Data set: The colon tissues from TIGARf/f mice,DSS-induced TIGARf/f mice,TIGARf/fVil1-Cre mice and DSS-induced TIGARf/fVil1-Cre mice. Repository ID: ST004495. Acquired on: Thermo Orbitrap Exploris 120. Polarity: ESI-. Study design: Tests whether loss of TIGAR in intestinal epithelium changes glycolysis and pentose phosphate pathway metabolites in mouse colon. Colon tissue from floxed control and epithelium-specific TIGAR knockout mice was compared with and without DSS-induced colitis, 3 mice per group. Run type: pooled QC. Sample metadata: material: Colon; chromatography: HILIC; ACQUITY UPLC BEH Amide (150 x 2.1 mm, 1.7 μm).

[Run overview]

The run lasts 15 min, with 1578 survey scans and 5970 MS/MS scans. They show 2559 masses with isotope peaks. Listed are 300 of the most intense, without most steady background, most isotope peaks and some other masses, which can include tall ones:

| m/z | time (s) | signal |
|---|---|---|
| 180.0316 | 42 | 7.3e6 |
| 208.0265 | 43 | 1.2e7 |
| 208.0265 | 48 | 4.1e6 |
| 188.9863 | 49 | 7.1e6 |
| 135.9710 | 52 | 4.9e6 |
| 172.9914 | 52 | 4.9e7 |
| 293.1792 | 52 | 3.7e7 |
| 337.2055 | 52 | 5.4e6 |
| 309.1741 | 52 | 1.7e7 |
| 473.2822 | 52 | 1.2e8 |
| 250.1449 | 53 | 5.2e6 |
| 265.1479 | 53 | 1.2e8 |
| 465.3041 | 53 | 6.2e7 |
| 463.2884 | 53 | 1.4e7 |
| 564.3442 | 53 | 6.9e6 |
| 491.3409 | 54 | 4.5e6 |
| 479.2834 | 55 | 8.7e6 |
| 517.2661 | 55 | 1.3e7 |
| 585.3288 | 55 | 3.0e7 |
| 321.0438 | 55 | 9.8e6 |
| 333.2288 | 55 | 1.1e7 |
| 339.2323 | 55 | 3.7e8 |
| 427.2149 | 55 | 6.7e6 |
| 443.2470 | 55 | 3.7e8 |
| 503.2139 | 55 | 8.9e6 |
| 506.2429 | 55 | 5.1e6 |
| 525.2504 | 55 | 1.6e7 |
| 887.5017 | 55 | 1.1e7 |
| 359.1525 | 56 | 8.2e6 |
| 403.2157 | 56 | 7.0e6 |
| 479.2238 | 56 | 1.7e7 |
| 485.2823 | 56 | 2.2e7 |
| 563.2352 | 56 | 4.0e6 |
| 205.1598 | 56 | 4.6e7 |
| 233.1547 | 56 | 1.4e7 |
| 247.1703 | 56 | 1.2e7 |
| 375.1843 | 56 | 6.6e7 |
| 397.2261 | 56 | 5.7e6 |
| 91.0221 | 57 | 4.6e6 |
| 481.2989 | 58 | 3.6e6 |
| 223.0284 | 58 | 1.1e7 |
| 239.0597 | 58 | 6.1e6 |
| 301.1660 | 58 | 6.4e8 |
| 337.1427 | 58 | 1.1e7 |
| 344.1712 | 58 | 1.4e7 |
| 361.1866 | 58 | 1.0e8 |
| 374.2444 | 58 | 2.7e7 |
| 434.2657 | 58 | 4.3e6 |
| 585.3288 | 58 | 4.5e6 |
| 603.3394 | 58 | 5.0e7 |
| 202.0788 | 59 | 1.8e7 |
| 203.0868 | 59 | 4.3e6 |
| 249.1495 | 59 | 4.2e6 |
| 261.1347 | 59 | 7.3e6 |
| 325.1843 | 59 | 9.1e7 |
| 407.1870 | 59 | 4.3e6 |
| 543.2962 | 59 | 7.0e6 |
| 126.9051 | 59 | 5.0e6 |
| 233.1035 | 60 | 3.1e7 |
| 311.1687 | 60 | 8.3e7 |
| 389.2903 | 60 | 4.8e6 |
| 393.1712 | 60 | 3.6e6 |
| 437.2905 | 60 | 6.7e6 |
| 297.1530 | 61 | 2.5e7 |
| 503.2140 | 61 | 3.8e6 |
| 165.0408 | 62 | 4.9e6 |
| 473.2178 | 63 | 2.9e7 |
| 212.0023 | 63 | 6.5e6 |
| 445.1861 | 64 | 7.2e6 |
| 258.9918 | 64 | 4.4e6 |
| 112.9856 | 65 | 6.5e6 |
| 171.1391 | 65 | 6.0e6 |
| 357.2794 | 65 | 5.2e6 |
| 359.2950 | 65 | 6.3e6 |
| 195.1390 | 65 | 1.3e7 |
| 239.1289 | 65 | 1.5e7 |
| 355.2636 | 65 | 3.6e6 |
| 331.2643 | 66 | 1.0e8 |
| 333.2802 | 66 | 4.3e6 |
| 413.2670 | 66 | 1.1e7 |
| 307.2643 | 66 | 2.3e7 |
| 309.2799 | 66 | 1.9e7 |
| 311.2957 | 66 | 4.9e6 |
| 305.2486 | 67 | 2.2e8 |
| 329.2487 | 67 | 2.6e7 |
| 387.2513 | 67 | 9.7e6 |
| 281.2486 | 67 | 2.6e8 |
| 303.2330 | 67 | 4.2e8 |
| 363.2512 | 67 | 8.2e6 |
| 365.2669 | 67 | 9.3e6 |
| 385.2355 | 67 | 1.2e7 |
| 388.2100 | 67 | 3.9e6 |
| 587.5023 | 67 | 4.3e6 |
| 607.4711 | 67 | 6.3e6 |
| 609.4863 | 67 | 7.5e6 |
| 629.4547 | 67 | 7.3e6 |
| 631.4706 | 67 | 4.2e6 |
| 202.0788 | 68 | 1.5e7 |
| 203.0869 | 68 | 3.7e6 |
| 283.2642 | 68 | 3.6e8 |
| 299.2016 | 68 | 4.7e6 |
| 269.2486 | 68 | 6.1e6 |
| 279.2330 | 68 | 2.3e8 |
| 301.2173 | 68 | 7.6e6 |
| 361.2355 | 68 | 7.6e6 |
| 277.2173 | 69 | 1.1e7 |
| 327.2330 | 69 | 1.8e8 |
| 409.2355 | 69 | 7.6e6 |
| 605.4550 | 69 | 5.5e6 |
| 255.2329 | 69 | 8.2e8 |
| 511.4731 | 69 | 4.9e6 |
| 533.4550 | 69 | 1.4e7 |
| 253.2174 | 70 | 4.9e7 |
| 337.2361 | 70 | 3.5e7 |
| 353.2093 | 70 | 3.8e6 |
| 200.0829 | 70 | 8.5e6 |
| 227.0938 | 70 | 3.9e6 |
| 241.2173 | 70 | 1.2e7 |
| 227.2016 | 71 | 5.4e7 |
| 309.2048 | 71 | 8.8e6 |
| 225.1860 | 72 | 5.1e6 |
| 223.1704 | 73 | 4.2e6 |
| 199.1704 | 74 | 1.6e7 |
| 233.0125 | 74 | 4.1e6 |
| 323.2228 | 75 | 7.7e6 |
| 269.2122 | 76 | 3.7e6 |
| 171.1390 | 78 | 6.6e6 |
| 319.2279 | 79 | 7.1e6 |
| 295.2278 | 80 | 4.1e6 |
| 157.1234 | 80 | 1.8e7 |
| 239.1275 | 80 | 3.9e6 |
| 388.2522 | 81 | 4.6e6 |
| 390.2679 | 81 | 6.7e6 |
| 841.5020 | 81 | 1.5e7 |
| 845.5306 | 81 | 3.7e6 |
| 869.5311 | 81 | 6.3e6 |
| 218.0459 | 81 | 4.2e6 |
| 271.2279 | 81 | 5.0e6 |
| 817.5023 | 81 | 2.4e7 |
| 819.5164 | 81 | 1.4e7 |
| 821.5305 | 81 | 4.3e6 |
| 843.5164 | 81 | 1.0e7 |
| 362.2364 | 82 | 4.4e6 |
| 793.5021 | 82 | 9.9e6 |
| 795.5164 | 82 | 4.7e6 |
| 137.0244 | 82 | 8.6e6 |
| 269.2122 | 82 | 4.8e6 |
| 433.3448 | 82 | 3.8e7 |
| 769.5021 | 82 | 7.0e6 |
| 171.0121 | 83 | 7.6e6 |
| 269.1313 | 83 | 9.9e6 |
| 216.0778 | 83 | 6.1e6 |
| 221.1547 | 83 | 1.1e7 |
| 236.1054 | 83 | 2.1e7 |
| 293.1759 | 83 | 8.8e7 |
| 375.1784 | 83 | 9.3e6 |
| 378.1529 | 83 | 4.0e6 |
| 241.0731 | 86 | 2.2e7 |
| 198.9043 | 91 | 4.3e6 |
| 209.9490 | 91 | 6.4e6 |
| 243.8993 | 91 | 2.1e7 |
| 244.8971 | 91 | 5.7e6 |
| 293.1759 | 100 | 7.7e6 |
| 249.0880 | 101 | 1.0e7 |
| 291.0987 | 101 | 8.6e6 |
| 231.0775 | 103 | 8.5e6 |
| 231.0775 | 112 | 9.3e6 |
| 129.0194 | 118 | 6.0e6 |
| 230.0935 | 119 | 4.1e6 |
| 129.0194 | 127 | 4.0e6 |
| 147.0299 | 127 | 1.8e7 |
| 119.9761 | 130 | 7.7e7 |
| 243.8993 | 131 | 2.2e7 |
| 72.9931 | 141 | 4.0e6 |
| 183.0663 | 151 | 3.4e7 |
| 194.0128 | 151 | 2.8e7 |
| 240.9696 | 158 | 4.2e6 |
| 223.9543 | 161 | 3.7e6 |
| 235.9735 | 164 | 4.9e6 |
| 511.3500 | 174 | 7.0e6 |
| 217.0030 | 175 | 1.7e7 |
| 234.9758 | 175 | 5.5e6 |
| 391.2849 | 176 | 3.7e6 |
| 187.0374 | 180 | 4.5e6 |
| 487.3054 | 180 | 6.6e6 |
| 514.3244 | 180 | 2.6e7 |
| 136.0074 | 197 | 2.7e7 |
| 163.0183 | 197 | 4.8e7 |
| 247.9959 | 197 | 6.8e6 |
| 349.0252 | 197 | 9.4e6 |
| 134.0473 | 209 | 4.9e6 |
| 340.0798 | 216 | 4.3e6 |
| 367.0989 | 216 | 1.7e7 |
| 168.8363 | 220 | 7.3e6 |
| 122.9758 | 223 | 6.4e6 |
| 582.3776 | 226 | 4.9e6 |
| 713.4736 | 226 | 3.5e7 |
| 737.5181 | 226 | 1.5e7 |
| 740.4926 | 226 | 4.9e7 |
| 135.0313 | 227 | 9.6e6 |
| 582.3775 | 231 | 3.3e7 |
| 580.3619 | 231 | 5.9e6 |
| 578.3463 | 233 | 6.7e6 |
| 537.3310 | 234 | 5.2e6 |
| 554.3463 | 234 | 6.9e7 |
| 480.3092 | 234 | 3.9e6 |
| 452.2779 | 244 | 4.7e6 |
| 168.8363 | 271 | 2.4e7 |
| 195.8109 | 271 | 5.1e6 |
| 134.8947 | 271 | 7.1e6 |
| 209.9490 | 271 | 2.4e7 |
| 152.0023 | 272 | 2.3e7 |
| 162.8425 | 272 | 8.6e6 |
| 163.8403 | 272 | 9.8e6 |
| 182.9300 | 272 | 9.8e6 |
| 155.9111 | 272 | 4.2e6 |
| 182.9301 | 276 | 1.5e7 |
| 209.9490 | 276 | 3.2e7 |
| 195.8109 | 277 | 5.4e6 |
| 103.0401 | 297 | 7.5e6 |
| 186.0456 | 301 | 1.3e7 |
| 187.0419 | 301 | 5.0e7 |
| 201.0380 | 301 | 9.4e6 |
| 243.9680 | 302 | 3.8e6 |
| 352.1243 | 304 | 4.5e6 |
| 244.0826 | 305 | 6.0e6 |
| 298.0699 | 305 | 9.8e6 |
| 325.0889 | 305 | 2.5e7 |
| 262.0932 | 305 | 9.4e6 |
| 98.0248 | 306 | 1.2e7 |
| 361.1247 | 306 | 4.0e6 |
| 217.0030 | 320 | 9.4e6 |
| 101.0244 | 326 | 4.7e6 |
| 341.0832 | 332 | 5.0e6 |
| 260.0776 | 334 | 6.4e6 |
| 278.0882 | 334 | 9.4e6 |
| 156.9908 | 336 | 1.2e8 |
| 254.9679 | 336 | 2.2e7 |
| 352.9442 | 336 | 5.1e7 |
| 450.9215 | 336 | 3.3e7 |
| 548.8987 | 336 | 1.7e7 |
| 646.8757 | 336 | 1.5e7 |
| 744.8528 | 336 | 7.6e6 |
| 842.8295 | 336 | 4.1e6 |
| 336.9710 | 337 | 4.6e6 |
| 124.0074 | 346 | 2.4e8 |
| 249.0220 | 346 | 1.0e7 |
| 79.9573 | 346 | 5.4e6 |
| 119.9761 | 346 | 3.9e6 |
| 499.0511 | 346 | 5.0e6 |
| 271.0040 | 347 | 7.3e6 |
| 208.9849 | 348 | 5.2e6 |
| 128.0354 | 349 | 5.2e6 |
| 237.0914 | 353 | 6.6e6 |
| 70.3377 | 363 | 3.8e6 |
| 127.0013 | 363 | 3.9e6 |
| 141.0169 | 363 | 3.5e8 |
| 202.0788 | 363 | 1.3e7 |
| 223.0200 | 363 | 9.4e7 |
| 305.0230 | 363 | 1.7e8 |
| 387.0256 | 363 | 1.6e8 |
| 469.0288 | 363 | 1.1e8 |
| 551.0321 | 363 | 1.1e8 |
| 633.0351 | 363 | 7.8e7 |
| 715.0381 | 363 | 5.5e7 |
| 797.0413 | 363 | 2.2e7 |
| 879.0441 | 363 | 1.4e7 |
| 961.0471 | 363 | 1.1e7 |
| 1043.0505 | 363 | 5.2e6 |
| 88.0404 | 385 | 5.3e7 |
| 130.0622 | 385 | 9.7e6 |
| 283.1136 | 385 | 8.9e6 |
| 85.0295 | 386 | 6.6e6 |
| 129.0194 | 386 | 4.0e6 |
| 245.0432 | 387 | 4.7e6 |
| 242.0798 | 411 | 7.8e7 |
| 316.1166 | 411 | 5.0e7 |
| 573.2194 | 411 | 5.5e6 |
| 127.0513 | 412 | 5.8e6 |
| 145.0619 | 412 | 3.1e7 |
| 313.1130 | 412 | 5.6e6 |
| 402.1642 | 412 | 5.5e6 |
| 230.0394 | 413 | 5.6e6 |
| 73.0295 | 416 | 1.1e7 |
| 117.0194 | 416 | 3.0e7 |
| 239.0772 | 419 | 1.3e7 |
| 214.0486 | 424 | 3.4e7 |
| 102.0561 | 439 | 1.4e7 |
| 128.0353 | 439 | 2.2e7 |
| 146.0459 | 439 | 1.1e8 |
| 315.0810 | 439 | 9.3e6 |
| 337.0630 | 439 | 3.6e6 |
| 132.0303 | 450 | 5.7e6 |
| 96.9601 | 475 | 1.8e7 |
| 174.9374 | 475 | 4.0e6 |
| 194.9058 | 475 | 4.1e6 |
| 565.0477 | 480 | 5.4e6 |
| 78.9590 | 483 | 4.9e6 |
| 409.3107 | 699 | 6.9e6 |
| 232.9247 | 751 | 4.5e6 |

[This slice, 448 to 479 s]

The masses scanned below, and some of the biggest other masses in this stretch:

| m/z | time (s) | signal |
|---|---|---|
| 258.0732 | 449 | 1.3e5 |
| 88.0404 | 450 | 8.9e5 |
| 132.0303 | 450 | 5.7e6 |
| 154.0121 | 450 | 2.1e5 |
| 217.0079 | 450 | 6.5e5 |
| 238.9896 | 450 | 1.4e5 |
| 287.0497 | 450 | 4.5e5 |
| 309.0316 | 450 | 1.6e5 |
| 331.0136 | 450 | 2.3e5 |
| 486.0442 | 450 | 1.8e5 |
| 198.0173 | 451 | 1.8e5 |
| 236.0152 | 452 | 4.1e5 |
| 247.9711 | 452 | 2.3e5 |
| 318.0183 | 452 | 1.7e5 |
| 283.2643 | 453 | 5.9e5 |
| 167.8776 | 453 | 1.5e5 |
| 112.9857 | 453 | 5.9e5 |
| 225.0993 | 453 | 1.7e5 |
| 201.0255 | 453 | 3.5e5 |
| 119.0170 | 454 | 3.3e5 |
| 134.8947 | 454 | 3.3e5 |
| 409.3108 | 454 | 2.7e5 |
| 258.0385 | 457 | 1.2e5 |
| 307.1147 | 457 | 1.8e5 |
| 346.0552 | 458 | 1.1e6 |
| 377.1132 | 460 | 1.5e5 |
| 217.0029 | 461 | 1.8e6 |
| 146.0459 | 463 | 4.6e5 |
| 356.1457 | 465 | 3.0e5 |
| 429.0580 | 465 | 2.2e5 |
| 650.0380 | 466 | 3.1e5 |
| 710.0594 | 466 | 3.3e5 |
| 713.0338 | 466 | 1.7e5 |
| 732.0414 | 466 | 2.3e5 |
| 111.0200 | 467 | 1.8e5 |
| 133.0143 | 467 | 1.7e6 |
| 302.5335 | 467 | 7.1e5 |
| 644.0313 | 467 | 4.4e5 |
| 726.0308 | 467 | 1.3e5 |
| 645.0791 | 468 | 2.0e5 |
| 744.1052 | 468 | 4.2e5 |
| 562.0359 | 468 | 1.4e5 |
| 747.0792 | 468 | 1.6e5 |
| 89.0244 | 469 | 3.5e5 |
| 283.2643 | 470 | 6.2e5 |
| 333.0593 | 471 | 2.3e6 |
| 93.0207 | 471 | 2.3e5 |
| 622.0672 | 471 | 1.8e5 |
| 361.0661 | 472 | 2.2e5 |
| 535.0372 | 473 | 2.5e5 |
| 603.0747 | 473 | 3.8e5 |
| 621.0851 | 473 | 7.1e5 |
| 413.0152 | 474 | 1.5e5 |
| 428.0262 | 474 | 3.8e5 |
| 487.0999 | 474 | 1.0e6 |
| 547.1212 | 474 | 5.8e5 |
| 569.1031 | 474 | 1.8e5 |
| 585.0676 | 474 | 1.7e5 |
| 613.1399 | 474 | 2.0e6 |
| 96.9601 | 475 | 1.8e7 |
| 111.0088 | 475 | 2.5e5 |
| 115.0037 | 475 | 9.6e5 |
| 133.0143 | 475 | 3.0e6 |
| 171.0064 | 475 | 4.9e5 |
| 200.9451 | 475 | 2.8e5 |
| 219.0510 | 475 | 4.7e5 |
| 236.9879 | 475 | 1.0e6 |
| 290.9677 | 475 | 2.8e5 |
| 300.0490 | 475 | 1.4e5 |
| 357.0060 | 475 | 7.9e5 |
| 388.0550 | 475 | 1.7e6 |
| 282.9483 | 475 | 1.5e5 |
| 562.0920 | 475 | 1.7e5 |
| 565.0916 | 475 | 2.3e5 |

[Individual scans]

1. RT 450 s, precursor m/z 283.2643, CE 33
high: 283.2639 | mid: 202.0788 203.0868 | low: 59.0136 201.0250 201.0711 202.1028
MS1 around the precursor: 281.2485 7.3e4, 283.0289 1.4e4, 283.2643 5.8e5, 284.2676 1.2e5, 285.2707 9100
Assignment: Composition C18H35O2-; not identified further.

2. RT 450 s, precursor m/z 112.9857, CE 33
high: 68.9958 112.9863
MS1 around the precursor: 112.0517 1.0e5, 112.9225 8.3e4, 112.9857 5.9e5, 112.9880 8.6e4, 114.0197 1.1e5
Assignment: Tentatively Trifluoroacetic acid, O=C(O)C(F)(F)F (C2HF3O2, [M-H]-). Class: Carboxylic acids and derivatives.
Ranked candidates for C2HF3O2 [M-H]-: Trifluoroacetic acid, O=C(O)C(F)(F)F (0.57); none of these (0.43)
Peak assignments: m/z 68.9958 CF3- (CO2 lost); m/z 112.9863 C2F3O2- (precursor)

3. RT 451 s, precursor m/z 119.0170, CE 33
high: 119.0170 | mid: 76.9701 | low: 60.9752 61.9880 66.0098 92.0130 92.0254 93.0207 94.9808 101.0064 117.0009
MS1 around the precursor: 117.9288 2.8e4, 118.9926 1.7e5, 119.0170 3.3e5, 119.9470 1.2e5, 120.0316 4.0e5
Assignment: Reads as inorganic or metal-containing ion. This scan alone may not settle the call.

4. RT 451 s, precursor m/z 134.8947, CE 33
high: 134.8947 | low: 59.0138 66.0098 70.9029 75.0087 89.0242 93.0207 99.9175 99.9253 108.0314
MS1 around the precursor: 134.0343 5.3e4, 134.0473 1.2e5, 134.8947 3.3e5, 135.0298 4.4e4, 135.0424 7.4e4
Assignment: No confident match or formula.

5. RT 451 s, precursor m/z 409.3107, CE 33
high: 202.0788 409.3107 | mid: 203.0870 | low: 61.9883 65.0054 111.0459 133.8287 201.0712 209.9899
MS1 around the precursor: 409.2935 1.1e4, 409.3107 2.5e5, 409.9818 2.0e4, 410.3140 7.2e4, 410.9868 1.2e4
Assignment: Best ion formula, uncertain: C28H41O2-.

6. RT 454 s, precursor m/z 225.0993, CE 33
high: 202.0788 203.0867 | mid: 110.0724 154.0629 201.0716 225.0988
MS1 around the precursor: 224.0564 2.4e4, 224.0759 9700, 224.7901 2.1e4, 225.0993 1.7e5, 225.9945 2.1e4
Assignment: Composition C9H13N4O3-; not identified further. Some main peaks are unassigned, so the spectrum may be mixed.

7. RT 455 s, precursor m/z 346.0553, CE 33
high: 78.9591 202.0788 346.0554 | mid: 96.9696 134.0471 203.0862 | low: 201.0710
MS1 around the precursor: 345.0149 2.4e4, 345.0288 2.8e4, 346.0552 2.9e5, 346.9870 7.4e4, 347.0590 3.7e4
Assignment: Tentatively adenosine 5'-monophosphate, Nc1ncnc2c1ncn2C1OC(COP(=O)(O)O)C(O)C1O (C10H14N5O7P, [M-H]-).
Ranked candidates for C10H14N5O7P [M-H]-: adenosine 5'-monophosphate, Nc1ncnc2c1ncn2C1OC(COP(=O)(O)O)C(O)C1O (0.52); 3'-AMP, Nc1ncnc2c1ncn2C1OC(CO)C(OP(=O)(O)O)C1O (0.06); 2'-Adenylic acid, Nc1ncnc2c1ncn2C1OC(CO)C(O)C1OP(=O)(O)O (0.05); 9-(5-O-phosphono-ribofuranosyl)-9H-purin-2-amine, Nc1ncc2ncn(C3OC(COP(=O)(O)O)C(O)C3O)c2n1 (0.04); none of these (0.33)
Peak assignments: m/z 78.9591 O3P-; m/z 96.9696 H2O4P-; m/z 134.0471 C5H4N5-; m/z 346.0554 C10H13N5O7P- (precursor)

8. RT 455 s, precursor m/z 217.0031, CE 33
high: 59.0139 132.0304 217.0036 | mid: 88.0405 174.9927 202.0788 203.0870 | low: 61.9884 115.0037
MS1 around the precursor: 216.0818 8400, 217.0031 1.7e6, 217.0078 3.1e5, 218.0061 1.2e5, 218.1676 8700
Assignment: Neutral losses: C2H2O to 174.9927. Fragments with one fitting formula: 59.0139 C2H3O2-.

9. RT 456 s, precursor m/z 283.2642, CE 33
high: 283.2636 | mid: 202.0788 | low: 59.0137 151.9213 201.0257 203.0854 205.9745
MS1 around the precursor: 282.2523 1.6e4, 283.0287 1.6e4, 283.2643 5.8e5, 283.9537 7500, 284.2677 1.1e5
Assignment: Ion C18H35O2-, likely [M-H]- of C18H36O2; structure open.

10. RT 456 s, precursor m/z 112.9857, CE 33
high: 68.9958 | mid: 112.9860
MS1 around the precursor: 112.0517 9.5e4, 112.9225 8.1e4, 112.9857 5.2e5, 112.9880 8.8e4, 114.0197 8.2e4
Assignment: Tentatively Trifluoroacetic acid, O=C(O)C(F)(F)F (C2HF3O2, [M-H]-). Class: Carboxylic acids and derivatives.
Ranked candidates for C2HF3O2 [M-H]-: Trifluoroacetic acid, O=C(O)C(F)(F)F (0.57); none of these (0.43)
Peak assignments: m/z 68.9958 CF3- (CO2 lost); m/z 112.9860 C2F3O2- (precursor)

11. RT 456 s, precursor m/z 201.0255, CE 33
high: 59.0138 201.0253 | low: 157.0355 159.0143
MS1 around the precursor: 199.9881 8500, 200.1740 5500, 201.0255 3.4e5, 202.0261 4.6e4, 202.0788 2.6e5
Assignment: Formula candidates: C5H13O4S2- 0.09.

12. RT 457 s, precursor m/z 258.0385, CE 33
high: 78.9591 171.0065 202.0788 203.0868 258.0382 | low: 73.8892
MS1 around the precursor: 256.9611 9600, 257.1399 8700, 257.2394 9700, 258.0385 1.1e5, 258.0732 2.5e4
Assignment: Ion C6H13NO8P-, likely [M-H]- of C6H14NO8P; structure open. Class: Glycerophospholipids.
Ranked candidates for C6H14NO8P [M-H]-: glycero-3-phosphoserine, NC(COP(=O)(O)OCC(O)CO)C(=O)O (0.45); none of these (0.55)
Peak assignments: m/z 78.9591 O3P- (C6H13NO5 lost); m/z 171.0065 C3H8O6P- (C3H5NO2 lost); m/z 258.0382 C6H13NO8P- (precursor)

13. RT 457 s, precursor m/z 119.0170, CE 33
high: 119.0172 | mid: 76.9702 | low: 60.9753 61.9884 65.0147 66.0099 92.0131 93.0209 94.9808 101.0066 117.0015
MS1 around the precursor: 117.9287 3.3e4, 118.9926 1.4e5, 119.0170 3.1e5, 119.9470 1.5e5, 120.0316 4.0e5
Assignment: Reads as inorganic or metal-containing ion. This scan alone may not settle the call.

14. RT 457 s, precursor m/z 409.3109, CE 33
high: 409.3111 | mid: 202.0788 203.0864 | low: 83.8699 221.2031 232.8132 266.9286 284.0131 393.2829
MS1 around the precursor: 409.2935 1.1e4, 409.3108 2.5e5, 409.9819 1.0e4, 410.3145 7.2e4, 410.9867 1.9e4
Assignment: Formula candidates: C28H41O2- 0.84. If right, neutral C28H42O2, [M-H]-.

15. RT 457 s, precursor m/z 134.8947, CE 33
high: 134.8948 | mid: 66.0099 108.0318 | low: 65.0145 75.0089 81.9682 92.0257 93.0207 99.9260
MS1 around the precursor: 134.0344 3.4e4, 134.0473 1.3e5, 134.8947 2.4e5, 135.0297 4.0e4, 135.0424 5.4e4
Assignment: No confident match or formula.

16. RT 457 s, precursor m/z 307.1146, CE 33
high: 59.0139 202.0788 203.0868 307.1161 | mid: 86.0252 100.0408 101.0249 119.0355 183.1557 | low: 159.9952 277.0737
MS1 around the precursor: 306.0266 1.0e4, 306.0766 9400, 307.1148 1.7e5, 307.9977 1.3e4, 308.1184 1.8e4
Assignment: Best ion formula, uncertain: C11H19N2O8-.
Peak assignments: m/z 59.0139 C2H3O2-; m/z 86.0252 C3H4NO2-; m/z 100.0408 C4H6NO2-; m/z 101.0249 C4H5O3-; m/z 119.0355 C4H7O4- (C7H12N2O4 lost); m/z 307.1161 C11H19N2O8- (precursor)

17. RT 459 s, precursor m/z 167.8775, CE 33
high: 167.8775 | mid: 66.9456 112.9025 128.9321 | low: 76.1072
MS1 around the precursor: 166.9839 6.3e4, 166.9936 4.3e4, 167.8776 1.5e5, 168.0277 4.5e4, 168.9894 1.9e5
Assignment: Reads as inorganic or metal-containing ion.

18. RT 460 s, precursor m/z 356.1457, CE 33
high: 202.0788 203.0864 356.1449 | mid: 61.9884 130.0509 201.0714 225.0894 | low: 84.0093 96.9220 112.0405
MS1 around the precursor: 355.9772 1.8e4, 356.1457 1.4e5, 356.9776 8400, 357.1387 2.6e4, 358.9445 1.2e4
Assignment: Formula candidates: C17H27NO3PS- 0.43; C24H19FNO- 0.13. Fragments with one fitting formula: 130.0509 C5H8NO3-, 112.0405 C5H6NO2-, 84.0093 C3H2NO2-.

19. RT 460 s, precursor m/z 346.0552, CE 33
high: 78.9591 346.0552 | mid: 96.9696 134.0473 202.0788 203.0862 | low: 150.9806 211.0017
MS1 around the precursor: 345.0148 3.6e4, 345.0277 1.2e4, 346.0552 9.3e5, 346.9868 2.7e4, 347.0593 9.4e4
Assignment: Level 2: adenosine 5'-monophosphate | C10H14N5O7P | [M-H]- | Nc1ncnc2c1ncn2C1OC(COP(=O)(O)O)C(O)C1O Could also be 3'-AMP (Nc1ncnc2c1ncn2C1OC(CO)C(OP(=O)(O)O)C1O). (Nucleosides, nucleotides, and analogues > Purine nucleotides).
Peak assignments: m/z 78.9591 O3P-; m/z 96.9696 H2O4P-; m/z 134.0473 C5H4N5-; m/z 346.0552 C10H13N5O7P- (precursor)

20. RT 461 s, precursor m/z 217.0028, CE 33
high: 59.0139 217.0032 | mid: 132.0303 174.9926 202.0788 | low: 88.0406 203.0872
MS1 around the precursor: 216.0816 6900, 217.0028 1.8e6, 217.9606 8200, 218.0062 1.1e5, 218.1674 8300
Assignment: Neutral losses: C2H2O to 174.9926. Fragments with one fitting formula: 59.0139 C2H3O2-.

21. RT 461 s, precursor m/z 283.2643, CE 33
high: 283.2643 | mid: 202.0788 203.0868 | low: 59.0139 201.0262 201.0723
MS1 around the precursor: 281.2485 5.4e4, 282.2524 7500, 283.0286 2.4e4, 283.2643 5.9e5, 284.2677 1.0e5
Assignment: Ion C18H35O2-, likely [M-H]- of C18H36O2; structure open.

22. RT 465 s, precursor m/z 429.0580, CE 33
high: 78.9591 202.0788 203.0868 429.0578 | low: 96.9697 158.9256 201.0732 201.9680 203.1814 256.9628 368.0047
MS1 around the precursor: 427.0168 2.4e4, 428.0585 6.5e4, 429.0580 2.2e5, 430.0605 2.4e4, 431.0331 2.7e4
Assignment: Likely copper adduct ion: CuC13H22N2O10-.

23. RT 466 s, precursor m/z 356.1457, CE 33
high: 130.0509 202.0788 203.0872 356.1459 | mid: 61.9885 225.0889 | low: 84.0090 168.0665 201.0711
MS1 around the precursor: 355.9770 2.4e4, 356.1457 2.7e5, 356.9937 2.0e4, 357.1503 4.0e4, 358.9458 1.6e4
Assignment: Formula candidates: C17H27NO3PS- 0.10. Fragments with one fitting formula: 130.0509 C5H8NO3-, 84.0090 C3H2NO2-.

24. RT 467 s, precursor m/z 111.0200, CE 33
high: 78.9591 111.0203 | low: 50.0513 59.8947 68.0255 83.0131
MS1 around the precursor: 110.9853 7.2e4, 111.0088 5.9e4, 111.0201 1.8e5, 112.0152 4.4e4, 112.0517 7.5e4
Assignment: Best ion formula, uncertain: C4H3N2O2-. Some main peaks are unassigned, so the spectrum may be mixed.

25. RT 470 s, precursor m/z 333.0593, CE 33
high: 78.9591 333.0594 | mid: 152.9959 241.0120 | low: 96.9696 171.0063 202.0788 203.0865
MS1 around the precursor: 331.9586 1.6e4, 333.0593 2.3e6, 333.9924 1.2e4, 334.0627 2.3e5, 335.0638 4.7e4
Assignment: Ion C9H18O11P-, likely [M-H]- of C9H19O11P; structure open.
Ranked candidates for C9H19O11P [M-H]-: Glycerylphosphoinositol, O=P(O)(OCC(O)CO)OC1C(O)C(O)C(O)C(O)C1O (0.49); O=P(O)(OCC(O)CO)OC1OC(CO)C(O)C(O)C1O (0.07); O=P(O)(OC(CO)CO)OC1C(O)C(O)C(O)C(O)C1O (in silico) (0.03); none of these (0.41)
Peak assignments: m/z 78.9591 O3P-; m/z 96.9696 H2O4P-; m/z 152.9959 C3H6O5P- (C6H12O6 lost); m/z 171.0063 C3H8O6P- (C6H10O5 lost); m/z 241.0120 C6H10O8P- (C3H8O3 lost); m/z 333.0594 C9H18O11P- (precursor)

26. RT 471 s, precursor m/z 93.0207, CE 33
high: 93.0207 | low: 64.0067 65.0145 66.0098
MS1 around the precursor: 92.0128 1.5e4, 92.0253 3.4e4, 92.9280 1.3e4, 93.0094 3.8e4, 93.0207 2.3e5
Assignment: Ion C3HN4-, likely [M-H]- of C3H2N4; structure open.

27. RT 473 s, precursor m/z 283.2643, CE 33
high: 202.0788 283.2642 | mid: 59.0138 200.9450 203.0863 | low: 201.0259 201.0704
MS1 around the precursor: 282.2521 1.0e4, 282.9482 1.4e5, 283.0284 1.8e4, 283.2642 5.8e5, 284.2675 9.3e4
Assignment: Ion C18H35O2-, likely [M-H]- of C18H36O2; structure open.

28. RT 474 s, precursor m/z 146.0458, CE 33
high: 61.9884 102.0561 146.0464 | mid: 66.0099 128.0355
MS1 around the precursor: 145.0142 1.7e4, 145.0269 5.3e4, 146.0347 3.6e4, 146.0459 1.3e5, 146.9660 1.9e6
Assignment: Composition C5H8NO4-; not identified further. Class: Carboxylic acids and derivatives.
Peak assignments: m/z 102.0561 C4H8NO2- (CO2 lost); m/z 128.0355 C5H6NO3- (H2O lost); m/z 146.0464 C5H8NO4- (precursor)

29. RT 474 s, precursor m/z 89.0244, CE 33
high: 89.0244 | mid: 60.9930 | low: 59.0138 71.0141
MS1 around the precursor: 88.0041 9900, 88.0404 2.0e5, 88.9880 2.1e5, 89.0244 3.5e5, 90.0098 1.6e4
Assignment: Ion C3H5O3-, likely [M-H]- of C3H6O3; structure open.
Ranked candidates for C3H6O3 [M-H]-: Lactic acid, CC(O)C(=O)O (0.36); Dihydroxyacetone, O=C(CO)CO (0.14); oxetane-2,2-diol, OC1(O)CCO1 (0.09); 3-hydroxypropionic acid, O=C(O)CCO (0.07); prop-2-ene-1,1,1-triol, C=CC(O)(O)O (0.06); none of these (0.28)
Peak assignments: m/z 59.0138 C2H3O2- (CH2O lost); m/z 60.9930 CHO3- (C2H4 lost); m/z 71.0141 C3H3O2- (H2O lost); m/z 89.0244 C3H5O3- (precursor)

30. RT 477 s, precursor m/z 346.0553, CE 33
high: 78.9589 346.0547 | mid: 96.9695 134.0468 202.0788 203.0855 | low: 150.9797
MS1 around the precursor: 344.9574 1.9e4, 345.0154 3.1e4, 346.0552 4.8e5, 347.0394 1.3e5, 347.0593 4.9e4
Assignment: [M-H]- of C10H14N5O7P. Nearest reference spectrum adenosine 5'-monophosphate, Nc1ncnc2c1ncn2C1OC(COP(=O)(O)O)C(O)C1O; the fit is partial, so an isomer is as likely. The spectrum does not separate it from 3'-AMP (Nc1ncnc2c1ncn2C1OC(CO)C(OP(=O)(O)O)C1O). (Purine nucleotides).
Peak assignments: m/z 78.9589 O3P-; m/z 96.9695 H2O4P-; m/z 150.9797 C3H4O5P- (C7H9N5O2 lost); m/z 346.0547 C10H13N5O7P- (precursor)

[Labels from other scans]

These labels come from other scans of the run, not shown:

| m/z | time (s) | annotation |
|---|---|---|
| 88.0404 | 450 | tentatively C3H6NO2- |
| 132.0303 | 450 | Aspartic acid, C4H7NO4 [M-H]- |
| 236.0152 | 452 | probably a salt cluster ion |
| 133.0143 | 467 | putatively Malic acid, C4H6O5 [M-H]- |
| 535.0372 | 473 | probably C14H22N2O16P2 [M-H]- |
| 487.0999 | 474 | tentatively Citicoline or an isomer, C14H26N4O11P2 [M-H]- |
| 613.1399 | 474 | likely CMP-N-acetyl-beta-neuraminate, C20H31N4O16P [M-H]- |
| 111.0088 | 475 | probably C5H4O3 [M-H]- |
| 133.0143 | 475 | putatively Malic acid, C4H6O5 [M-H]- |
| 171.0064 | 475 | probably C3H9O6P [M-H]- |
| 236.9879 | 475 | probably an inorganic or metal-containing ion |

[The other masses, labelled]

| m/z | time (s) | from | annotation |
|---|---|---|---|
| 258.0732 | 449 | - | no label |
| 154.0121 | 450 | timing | probably [M+Na-2H]- of the molecule that gives 132.0303 (Aspartic acid) |
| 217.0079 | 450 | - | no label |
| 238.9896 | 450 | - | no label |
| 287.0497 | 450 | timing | probably [2M+Na-2H]- of the molecule that gives 132.0303 (Aspartic acid) |
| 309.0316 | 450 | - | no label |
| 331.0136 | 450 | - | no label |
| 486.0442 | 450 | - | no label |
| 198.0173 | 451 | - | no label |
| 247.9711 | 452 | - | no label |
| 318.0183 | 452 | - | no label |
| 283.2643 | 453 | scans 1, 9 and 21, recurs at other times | probably C18H36O2 [M-H]- (perhaps background, or a peak's tail) |
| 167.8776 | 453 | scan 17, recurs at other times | probably an inorganic or metal-containing ion (perhaps background, or a peak's tail) |
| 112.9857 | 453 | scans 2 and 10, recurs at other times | tentatively Trifluoroacetic acid, C2HF3O2 [M-H]-, usually a lab contaminant (perhaps background, or a peak's tail) |
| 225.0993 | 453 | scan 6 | probably C9H13N4O3- (the spectrum may be mixed) |
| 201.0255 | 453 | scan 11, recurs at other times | no label (perhaps background, or a peak's tail) |
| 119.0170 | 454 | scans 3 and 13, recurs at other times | probably an inorganic or metal-containing ion (perhaps background, or a peak's tail) |
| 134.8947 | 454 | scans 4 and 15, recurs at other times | no label (perhaps background, or a peak's tail) |
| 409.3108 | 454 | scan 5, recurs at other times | tentatively C28H41O2- (perhaps background, or a peak's tail) |
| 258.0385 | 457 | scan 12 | probably C6H14NO8P [M-H]- |
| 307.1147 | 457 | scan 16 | tentatively C11H19N2O8- |
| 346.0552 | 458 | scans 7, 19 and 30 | putatively adenosine 5'-monophosphate or an isomer, C10H14N5O7P [M-H]- |
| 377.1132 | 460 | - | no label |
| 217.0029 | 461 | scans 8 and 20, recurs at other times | no label (perhaps background, or a peak's tail) |
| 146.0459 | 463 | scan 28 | C5H8NO4- |
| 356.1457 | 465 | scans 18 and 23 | no label |
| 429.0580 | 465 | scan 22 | probably a copper adduct ion |
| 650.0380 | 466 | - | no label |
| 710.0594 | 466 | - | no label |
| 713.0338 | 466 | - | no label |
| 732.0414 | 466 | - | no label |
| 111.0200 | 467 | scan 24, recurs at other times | tentatively C4H3N2O2- (the spectrum may be mixed) (perhaps background, or a peak's tail) |
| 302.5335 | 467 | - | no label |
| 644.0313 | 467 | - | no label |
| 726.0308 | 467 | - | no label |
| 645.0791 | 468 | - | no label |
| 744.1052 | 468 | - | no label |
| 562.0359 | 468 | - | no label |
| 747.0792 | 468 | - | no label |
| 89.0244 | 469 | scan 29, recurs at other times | probably C3H6O3 [M-H]- (perhaps background, or a peak's tail) |
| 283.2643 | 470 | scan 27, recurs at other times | probably C18H36O2 [M-H]- (perhaps background, or a peak's tail) |
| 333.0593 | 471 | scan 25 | probably C9H19O11P [M-H]- |
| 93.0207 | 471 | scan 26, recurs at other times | probably C3H2N4 [M-H]- (perhaps background, or a peak's tail) |
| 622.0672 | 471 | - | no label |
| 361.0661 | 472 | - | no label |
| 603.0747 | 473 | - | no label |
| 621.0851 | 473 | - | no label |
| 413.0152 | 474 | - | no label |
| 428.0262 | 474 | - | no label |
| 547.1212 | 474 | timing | probably [M+CH3COO]- of the molecule that gives 487.0999 (tentatively Citicoline or an isomer) |
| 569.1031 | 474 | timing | probably [M-H+CH3COONa]- of the molecule that gives 487.0999 (tentatively Citicoline or an isomer) |
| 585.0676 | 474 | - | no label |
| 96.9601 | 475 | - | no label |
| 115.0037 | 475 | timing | probably [M-H-H2O]- of the molecule that gives 133.0143 (putatively Malic acid) |
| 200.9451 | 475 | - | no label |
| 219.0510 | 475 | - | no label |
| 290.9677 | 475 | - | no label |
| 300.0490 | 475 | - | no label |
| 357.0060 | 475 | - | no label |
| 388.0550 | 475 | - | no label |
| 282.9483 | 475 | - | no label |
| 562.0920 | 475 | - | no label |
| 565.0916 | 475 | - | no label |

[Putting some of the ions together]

- At 450 s, 3 masses probably come from one molecule, Aspartic acid (C4H7NO4): 132.0303 [M-H]-, 154.0121 [M+Na-2H]- and 287.0497 [2M+Na-2H]-.
- At 474 s, 3 masses probably come from one molecule, tentatively Citicoline or an isomer (C14H26N4O11P2): 487.0999 [M-H]-, 547.1212 [M+CH3COO]- and 569.1031 [M-H+CH3COONa]-.
- At 475 s, 2 masses probably come from one molecule, putatively Malic acid (C4H6O5): 133.0143 [M-H]- and 115.0037 [M-H-H2O]-.